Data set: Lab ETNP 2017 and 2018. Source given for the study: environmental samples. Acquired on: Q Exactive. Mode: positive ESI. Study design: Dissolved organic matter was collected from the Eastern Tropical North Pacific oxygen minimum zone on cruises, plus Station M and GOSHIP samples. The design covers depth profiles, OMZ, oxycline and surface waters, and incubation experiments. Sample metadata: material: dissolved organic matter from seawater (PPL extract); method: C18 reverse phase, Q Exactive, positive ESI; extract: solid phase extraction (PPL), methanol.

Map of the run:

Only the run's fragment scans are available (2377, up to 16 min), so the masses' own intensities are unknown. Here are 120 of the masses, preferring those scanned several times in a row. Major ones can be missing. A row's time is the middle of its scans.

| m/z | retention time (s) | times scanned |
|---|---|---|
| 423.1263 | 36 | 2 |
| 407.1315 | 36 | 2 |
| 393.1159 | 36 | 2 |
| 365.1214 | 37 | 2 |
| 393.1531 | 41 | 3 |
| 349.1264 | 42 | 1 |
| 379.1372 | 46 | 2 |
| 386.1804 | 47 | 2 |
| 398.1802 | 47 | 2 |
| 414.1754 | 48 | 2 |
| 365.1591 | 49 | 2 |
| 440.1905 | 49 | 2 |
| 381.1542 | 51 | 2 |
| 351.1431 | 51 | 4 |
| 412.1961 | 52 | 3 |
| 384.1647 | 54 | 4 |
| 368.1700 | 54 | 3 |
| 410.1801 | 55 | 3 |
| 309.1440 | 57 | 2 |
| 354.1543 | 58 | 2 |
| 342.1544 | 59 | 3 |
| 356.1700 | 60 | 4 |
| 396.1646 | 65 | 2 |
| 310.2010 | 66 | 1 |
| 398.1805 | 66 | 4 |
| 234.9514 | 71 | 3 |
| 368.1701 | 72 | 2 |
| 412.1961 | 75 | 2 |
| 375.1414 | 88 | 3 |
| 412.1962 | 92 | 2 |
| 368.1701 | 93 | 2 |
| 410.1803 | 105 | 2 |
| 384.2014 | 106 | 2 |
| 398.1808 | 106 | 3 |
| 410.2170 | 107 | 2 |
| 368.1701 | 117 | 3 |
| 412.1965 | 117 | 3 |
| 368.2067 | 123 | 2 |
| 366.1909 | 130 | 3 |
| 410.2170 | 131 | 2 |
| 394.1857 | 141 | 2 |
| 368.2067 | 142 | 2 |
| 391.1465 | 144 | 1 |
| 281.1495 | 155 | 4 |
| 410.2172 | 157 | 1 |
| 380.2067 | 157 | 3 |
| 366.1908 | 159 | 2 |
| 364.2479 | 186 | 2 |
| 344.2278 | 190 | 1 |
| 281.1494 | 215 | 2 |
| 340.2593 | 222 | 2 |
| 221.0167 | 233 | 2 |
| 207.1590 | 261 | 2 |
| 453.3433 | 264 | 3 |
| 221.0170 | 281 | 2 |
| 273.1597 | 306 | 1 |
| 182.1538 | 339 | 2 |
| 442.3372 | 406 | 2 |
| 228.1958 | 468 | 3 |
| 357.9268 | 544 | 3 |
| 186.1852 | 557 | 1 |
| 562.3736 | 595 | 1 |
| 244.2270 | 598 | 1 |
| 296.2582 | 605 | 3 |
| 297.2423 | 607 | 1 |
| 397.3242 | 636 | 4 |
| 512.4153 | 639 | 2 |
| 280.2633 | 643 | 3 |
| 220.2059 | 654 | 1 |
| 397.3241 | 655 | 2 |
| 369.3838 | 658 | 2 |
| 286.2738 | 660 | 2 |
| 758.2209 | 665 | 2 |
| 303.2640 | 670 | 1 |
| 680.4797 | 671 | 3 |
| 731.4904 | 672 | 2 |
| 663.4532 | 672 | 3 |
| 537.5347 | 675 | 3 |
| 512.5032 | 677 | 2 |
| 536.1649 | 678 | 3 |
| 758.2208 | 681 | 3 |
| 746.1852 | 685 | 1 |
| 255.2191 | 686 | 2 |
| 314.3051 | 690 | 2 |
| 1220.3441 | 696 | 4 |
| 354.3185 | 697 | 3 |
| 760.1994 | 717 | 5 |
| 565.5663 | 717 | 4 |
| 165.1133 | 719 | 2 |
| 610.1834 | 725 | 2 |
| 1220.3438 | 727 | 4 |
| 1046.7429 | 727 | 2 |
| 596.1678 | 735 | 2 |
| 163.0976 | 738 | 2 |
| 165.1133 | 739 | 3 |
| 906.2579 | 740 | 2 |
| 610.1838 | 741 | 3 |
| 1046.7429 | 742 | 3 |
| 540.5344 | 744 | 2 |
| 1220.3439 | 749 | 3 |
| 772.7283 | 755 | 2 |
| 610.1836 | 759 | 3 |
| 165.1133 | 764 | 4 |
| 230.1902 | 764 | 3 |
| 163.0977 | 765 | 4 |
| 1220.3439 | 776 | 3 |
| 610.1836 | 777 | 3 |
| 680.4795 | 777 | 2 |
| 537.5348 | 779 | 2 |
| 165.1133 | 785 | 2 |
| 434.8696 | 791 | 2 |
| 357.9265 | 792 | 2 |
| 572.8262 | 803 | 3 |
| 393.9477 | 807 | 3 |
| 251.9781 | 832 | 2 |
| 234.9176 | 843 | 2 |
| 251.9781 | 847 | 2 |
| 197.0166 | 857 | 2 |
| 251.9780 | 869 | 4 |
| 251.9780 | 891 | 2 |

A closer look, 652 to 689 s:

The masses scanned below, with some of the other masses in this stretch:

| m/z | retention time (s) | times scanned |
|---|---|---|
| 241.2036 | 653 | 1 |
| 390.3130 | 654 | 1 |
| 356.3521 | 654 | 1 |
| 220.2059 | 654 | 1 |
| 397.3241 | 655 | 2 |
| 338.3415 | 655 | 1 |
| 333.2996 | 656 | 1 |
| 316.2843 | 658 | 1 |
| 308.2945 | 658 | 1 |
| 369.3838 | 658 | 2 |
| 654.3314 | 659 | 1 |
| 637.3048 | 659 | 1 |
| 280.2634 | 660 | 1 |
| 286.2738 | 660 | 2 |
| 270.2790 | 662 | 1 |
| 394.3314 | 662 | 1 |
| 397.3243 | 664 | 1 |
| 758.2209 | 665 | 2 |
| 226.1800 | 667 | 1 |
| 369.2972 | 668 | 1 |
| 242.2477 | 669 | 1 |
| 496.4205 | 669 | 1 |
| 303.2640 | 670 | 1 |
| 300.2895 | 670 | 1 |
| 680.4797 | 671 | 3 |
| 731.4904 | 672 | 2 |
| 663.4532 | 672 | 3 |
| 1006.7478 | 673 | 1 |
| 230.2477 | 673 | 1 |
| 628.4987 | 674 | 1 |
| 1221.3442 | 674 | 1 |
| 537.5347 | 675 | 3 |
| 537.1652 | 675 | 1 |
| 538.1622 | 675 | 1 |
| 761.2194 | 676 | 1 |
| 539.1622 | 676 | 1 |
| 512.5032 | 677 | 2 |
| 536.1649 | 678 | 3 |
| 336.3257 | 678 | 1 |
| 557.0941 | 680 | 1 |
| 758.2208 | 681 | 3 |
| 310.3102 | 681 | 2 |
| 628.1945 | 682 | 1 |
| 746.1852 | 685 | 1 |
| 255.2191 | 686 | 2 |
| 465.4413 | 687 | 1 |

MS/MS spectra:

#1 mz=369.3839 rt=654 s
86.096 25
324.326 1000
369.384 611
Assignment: [M+H]+ of C23H48N2O; a weak lead is Stearamidopropyl dimethylamine, CCCCCCCCCCCCCCCCCC(=O)NCCCN(C)C or something close to it. Class: Fatty Acyls.
Structure candidates for C23H48N2O [M+H]+, most likely first:
- 0.48 Stearamidopropyl dimethylamine, CCCCCCCCCCCCCCCCCC(=O)NCCCN(C)C
- 0.52 other
Peak assignments:
- 324.326 C21H42NO+
- 369.384 C23H49N2O+ precursor

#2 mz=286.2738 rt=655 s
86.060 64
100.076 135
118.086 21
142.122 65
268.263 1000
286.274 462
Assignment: Ion C17H36NO2+, likely [M+H]+ of C17H35NO2; structure open.
Peak assignments:
- 86.060 C4H8NO+
- 100.076 C5H10NO+
- 142.122 C8H16NO+
- 268.263 C17H34NO+
- 286.274 C17H36NO2+ precursor

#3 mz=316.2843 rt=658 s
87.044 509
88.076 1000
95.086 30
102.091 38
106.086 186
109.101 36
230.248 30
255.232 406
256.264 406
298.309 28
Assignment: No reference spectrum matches. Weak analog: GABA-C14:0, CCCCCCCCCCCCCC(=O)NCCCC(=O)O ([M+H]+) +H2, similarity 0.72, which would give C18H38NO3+. Ranked ion formulas (unconfirmed): C18H38NO3+ 0.86. Top candidate: [M+H]+ of C18H37NO3. If C18H38NO3+: assigned ions: 256.264 C16H34NO+, 255.232 C16H31O2+, 106.086 C4H12NO2+, 88.076 C4H10NO+, 87.044 C4H7O2+. Mass differences fit C2H4O2 to 256.264.

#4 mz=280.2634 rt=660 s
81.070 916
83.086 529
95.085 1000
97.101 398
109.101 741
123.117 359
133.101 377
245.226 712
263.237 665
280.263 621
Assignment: Ion formula C18H34NO+; adduct and structure open.
Peak assignments:
- 81.070 C6H9+
- 83.086 C6H11+
- 95.085 C7H11+
- 97.101 C7H13+
- 109.101 C8H13+
- 123.117 C9H15+
- 133.101 C10H13+
- 245.226 C18H29+
- 263.237 C18H31O+
- 280.263 C18H34NO+ precursor

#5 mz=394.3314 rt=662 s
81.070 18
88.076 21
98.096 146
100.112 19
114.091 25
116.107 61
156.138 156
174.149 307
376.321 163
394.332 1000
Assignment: Ion C24H44NO3+, likely [M+H]+ of C24H43NO3; structure open.
Peak assignments:
- 81.070 C6H9+
- 88.076 C4H10NO+
- 98.096 C6H12N+
- 100.112 C6H14N+
- 114.091 C6H12NO+
- 116.107 C6H14NO+
- 156.138 C9H18NO+
- 174.149 C9H20NO2+
- 376.321 C24H42NO2+
- 394.332 C24H44NO3+ precursor

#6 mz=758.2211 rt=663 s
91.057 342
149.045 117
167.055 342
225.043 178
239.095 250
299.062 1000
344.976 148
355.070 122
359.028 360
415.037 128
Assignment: Reads as siloxane background ion.

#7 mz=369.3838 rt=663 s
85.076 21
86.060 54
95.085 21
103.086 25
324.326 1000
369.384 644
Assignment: [M+H]+ of C23H48N2O; a weak lead is Stearamidopropyl dimethylamine, CCCCCCCCCCCCCCCCCC(=O)NCCCN(C)C or something close to it. Class: Fatty Acyls.
Structure candidates for C23H48N2O [M+H]+, most likely first:
- 0.48 Stearamidopropyl dimethylamine, CCCCCCCCCCCCCCCCCC(=O)NCCCN(C)C
- 0.52 other
Peak assignments:
- 86.060 C4H8NO+
- 324.326 C21H42NO+
- 369.384 C23H49N2O+ precursor

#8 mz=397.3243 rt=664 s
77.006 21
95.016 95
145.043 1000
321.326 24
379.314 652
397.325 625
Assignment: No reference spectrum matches. Ranked ion formulas (unconfirmed): C23H45N2OS+ 0.45. Mass differences fit H2O to 379.314.

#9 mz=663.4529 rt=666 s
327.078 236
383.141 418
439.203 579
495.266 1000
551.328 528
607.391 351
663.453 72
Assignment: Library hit: Tris(2,4-di-tert-butylphenyl)phosphate; C42H63O4P; [M+H]+; CC(C)(C)c1ccc(OP(=O)(Oc2ccc(C(C)(C)C)cc2C(C)(C)C)Oc2ccc(C(C)(C)C)cc2C(C)(C)C)c(C(C)(C)C)c1.
Peak assignments:
- 383.141 C22H24O4P+
- 439.203 C26H32O4P+
- 495.266 C30H40O4P+
- 551.328 C34H48O4P+
- 607.391 C38H56O4P+
- 663.453 C42H64O4P+ precursor

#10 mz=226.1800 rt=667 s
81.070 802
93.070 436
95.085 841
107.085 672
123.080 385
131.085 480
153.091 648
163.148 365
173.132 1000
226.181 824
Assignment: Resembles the [M+H-H2O]+ spectrum of Brassylic acid (O=C(O)CCCCCCCCCCCC(=O)O, m/z 227.1642); the precursor differs by +HN -O. That gives C13H24NO2+. The formula is firmer than the structure.
Peak assignments:
- 81.070 C6H9+
- 93.070 C7H9+
- 95.085 C7H11+
- 107.085 C8H11+
- 131.085 C10H11+
- 163.148 C12H19+
- 173.132 C13H17+
- 226.181 C13H24NO2+ precursor

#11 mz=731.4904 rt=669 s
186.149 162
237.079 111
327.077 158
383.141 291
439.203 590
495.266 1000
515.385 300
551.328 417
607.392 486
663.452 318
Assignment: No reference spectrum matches. No formula scored well.

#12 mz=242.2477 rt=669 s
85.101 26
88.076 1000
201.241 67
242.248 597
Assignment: Ion formula C15H32NO+; adduct and structure open.
Peak assignments:
- 88.076 C4H10NO+
- 242.248 C15H32NO+ precursor

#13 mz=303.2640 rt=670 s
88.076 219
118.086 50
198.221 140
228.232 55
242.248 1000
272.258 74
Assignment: Best ion formula, uncertain: C16H35N2O3+.
Peak assignments:
- 88.076 C4H10NO+
- 118.086 C5H12NO2+
- 198.221 C13H28N+
- 228.232 C14H30NO+
- 242.248 C15H32NO+

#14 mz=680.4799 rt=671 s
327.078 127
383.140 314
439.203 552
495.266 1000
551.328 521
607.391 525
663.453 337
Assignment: Elutes with scan 9, and the two masses fit one molecule, C42H63O4P, as [M+H]+ there and [M+NH4]+ here. Likely Tris(2,4-di-tert-butylphenyl)phosphate, CC(C)(C)c1ccc(OP(=O)(Oc2ccc(C(C)(C)C)cc2C(C)(C)C)Oc2ccc(C(C)(C)C)cc2C(C)(C)C)c(C(C)(C)C)c1 (C42H63O4P, [M+NH4]+). Class: Organic phosphoric acids and derivatives.
Structure candidates for C42H63O4P [M+NH4]+, most likely first:
- 0.84 Tris(2,4-di-tert-butylphenyl)phosphate, CC(C)(C)c1ccc(OP(=O)(Oc2ccc(C(C)(C)C)cc2C(C)(C)C)Oc2ccc(C(C)(C)C)cc2C(C)(C)C)c(C(C)(C)C)c1
- 0.16 other
Peak assignments:
- 327.078 C18H16O4P+
- 383.140 C22H24O4P+
- 439.203 C26H32O4P+
- 495.266 C30H40O4P+
- 551.328 C34H48O4P+
- 607.391 C38H56O4P+
- 663.453 C42H64O4P+

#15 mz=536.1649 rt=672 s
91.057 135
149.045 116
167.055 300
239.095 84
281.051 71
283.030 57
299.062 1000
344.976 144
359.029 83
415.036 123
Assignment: Reads as siloxane background ion.

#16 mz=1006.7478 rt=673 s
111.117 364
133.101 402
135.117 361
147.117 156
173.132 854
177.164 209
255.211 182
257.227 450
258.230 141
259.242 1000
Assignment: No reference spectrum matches. No formula scored well. By mass alone: 173.132 C13H17+, 147.117 C11H15+, 135.117 C10H15+, 133.101 C10H13+, 111.117 C8H15+.

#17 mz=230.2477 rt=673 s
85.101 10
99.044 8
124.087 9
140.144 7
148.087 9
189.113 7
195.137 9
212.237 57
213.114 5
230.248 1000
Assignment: Ion C14H32NO+, likely [M+H]+ of C14H31NO; structure open.
Peak assignments:
- 85.101 C6H13+
- 212.237 C14H30N+
- 230.248 C14H32NO+ precursor

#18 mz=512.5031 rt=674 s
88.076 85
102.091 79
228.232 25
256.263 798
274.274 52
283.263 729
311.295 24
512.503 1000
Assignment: Ion formula C32H66NO3+; adduct and structure open.
Peak assignments:
- 88.076 C4H10NO+
- 102.091 C5H12NO+
- 256.263 C16H34NO+
- 274.274 C16H36NO2+
- 283.263 C18H35O2+
- 512.503 C32H66NO3+ precursor

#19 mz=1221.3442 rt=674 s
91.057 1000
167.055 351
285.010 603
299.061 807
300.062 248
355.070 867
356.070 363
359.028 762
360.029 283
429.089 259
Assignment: Reads as siloxane background ion.

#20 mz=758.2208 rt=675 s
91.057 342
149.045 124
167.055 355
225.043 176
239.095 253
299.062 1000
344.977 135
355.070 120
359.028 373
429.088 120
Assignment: Reads as siloxane background ion.

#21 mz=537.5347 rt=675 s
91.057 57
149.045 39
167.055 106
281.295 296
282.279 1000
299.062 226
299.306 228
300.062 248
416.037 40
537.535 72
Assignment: [M+H]+ of C34H68N2O2; a weak lead is N-[2-(hexadecanoylamino)ethyl]hexadecanamide, CCCCCCCCCCCCCCCC(=O)NCCNC(=O)CCCCCCCCCCCCCCC or something close to it. This scan alone may not settle the call.
Peak assignments:
- 281.295 C18H37N2+
- 282.279 C18H36NO+
- 299.306 C18H39N2O+
- 537.535 C34H69N2O2+ precursor

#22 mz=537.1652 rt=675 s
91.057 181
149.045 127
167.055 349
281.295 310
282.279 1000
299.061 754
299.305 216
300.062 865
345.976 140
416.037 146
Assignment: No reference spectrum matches. No formula scored well. By mass alone: 149.045 C5H9O5+.

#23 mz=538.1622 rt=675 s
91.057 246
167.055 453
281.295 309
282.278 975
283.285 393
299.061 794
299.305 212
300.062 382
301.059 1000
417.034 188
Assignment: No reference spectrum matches. No formula scored well.

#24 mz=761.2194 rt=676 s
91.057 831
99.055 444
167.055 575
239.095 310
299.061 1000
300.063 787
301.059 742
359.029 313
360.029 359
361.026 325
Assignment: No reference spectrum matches. No formula scored well. By mass alone: 99.055 C4H7N2O+.

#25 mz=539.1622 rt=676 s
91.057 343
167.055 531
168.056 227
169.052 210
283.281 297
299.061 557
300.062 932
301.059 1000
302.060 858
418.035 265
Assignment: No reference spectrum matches. No formula scored well. By mass alone: 168.056 C10H6N3+.

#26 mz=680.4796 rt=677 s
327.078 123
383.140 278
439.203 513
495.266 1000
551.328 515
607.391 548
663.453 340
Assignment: Elutes with scan 9, and together they fit one molecule, C42H63O4P, as [M+H]+ there and [M+NH4]+ here. Likely Tris(2,4-di-tert-butylphenyl)phosphate, CC(C)(C)c1ccc(OP(=O)(Oc2ccc(C(C)(C)C)cc2C(C)(C)C)Oc2ccc(C(C)(C)C)cc2C(C)(C)C)c(C(C)(C)C)c1 (C42H63O4P, [M+NH4]+). Class: Organic phosphoric acids and derivatives.
Structure candidates for C42H63O4P [M+NH4]+, most likely first:
- 0.84 Tris(2,4-di-tert-butylphenyl)phosphate, CC(C)(C)c1ccc(OP(=O)(Oc2ccc(C(C)(C)C)cc2C(C)(C)C)Oc2ccc(C(C)(C)C)cc2C(C)(C)C)c(C(C)(C)C)c1
- 0.16 other
Peak assignments:
- 327.078 C18H16O4P+
- 383.140 C22H24O4P+
- 439.203 C26H32O4P+
- 495.266 C30H40O4P+
- 551.328 C34H48O4P+
- 607.391 C38H56O4P+
- 663.453 C42H64O4P+

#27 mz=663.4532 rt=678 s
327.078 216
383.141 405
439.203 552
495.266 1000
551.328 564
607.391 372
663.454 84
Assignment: [M+H]+ of Tris(2,4-di-tert-butylphenyl)phosphate (C42H63O4P); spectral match. CC(C)(C)c1ccc(OP(=O)(Oc2ccc(C(C)(C)C)cc2C(C)(C)C)Oc2ccc(C(C)(C)C)cc2C(C)(C)C)c(C(C)(C)C)c1. Belongs to Organic acids and derivatives > Organic phosphoric acids and derivatives.
Peak assignments:
- 383.141 C22H24O4P+
- 439.203 C26H32O4P+
- 495.266 C30H40O4P+
- 551.328 C34H48O4P+
- 607.391 C38H56O4P+
- 663.454 C42H64O4P+ precursor

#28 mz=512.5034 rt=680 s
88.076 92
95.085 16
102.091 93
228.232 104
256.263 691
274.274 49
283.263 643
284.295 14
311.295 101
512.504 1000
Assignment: Ion formula C32H66NO3+; adduct and structure open.
Peak assignments:
- 88.076 C4H10NO+
- 102.091 C5H12NO+
- 228.232 C14H30NO+
- 256.263 C16H34NO+
- 274.274 C16H36NO2+
- 283.263 C18H35O2+
- 311.295 C20H39O2+
- 512.504 C32H66NO3+ precursor

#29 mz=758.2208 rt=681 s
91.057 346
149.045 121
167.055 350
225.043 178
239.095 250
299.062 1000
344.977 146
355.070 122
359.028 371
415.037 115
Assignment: Reads as siloxane background ion.

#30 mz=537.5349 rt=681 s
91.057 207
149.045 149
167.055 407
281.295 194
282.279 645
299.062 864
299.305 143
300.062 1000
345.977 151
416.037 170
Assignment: Ion C34H69N2O2+, likely [M+H]+ of C34H68N2O2; structure open. Much of the strong signal is not assigned to this ion.

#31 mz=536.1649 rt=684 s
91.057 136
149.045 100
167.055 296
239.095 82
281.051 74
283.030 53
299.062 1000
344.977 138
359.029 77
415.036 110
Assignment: Reads as siloxane background ion.

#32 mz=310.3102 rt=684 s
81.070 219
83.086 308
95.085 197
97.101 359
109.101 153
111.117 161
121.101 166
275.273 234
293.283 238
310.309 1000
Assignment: Likely the lipid FA 20:1 amide (C20H39NO, [M+H]+).
Peak assignments:
- 81.070 C6H9+
- 83.086 C6H11+
- 95.085 C7H11+
- 97.101 C7H13+
- 109.101 C8H13+
- 111.117 C8H15+
- 121.101 C9H13+
- 275.273 C20H35+
- 293.283 C20H37O+
- 310.309 C20H40NO+ precursor

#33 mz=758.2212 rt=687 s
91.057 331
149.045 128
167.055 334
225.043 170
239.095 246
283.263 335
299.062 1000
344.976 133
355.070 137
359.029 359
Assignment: Reads as siloxane background ion.

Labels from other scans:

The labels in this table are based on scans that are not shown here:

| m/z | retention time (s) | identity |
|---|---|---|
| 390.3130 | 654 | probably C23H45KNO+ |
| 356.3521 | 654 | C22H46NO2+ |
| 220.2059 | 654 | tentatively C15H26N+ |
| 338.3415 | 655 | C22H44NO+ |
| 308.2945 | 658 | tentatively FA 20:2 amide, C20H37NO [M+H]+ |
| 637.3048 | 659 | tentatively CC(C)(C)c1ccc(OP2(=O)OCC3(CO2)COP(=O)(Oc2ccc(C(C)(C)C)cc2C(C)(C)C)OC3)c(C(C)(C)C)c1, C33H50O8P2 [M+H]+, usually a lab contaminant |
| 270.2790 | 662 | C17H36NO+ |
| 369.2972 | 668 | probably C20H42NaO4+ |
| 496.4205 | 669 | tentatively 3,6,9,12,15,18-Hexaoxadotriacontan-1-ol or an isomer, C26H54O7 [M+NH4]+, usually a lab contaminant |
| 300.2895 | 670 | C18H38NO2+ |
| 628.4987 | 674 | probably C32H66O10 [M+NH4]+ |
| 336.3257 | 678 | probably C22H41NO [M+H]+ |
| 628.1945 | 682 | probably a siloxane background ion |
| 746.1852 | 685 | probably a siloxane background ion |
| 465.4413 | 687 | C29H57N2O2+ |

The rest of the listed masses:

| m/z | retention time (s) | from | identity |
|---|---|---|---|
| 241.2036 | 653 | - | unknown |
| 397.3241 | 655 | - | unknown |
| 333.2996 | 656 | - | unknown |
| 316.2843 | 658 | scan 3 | unknown |
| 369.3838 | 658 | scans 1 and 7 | tentatively Stearamidopropyl dimethylamine or an isomer, C23H48N2O [M+H]+, usually a lab contaminant |
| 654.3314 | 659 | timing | probably [M+NH4]+ of the molecule that gives 637.3048 (C33H50O8P2), usually a lab contaminant |
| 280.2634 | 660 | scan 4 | C18H34NO+ |
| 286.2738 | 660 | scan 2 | probably C17H35NO2 [M+H]+ |
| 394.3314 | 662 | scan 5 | probably C24H43NO3 [M+H]+ |
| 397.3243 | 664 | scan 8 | unknown |
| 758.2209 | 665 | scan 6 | probably a siloxane background ion |
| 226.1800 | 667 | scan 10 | C13H24NO2+ |
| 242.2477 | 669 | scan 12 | C15H32NO+ |
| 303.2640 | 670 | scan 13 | tentatively C16H35N2O3+ |
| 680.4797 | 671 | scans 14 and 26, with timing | probably [M+NH4]+ of the molecule that gives 663.4532 (putatively Tris(2,4-di-tert-butylphenyl)phosphate), usually a lab contaminant |
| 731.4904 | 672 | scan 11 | unknown |
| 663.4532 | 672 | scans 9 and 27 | putatively Tris(2,4-di-tert-butylphenyl)phosphate, C42H63O4P [M+H]+, usually a lab contaminant |
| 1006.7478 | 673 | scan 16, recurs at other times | unknown (perhaps background, or a peak's tail) |
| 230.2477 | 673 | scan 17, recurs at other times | probably C14H31NO [M+H]+ (perhaps background, or a peak's tail) |
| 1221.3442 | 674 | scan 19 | probably a siloxane background ion |
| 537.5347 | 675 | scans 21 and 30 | tentatively N-[2-(hexadecanoylamino)ethyl]hexadecanamide or an isomer, C34H68N2O2 [M+H]+, usually a lab contaminant |
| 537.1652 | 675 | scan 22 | unknown |
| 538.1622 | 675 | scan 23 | unknown |
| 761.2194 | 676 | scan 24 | unknown |
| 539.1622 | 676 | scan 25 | unknown |
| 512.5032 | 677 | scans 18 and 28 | C32H66NO3+ |
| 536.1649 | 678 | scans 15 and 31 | probably a siloxane background ion |
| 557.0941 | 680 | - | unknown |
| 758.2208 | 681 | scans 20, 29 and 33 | probably a siloxane background ion |
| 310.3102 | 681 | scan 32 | likely FA 20:1 amide, C20H39NO [M+H]+, usually a lab contaminant |
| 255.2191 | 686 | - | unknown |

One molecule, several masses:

- At 659 s, 2 masses probably come from one molecule, tentatively CC(C)(C)c1ccc(OP2(=O)OCC3(CO2)COP(=O)(Oc2ccc(C(C)(C)C)cc2C(C)(C)C)OC3)c(C(C)(C)C)c1 (C33H50O8P2), usually a lab contaminant: 637.3048 [M+H]+ and 654.3314 [M+NH4]+.
- At 672 s, 2 masses probably come from one molecule, putatively Tris(2,4-di-tert-butylphenyl)phosphate (C42H63O4P), usually a lab contaminant: 663.4532 [M+H]+ and 680.4797 [M+NH4]+.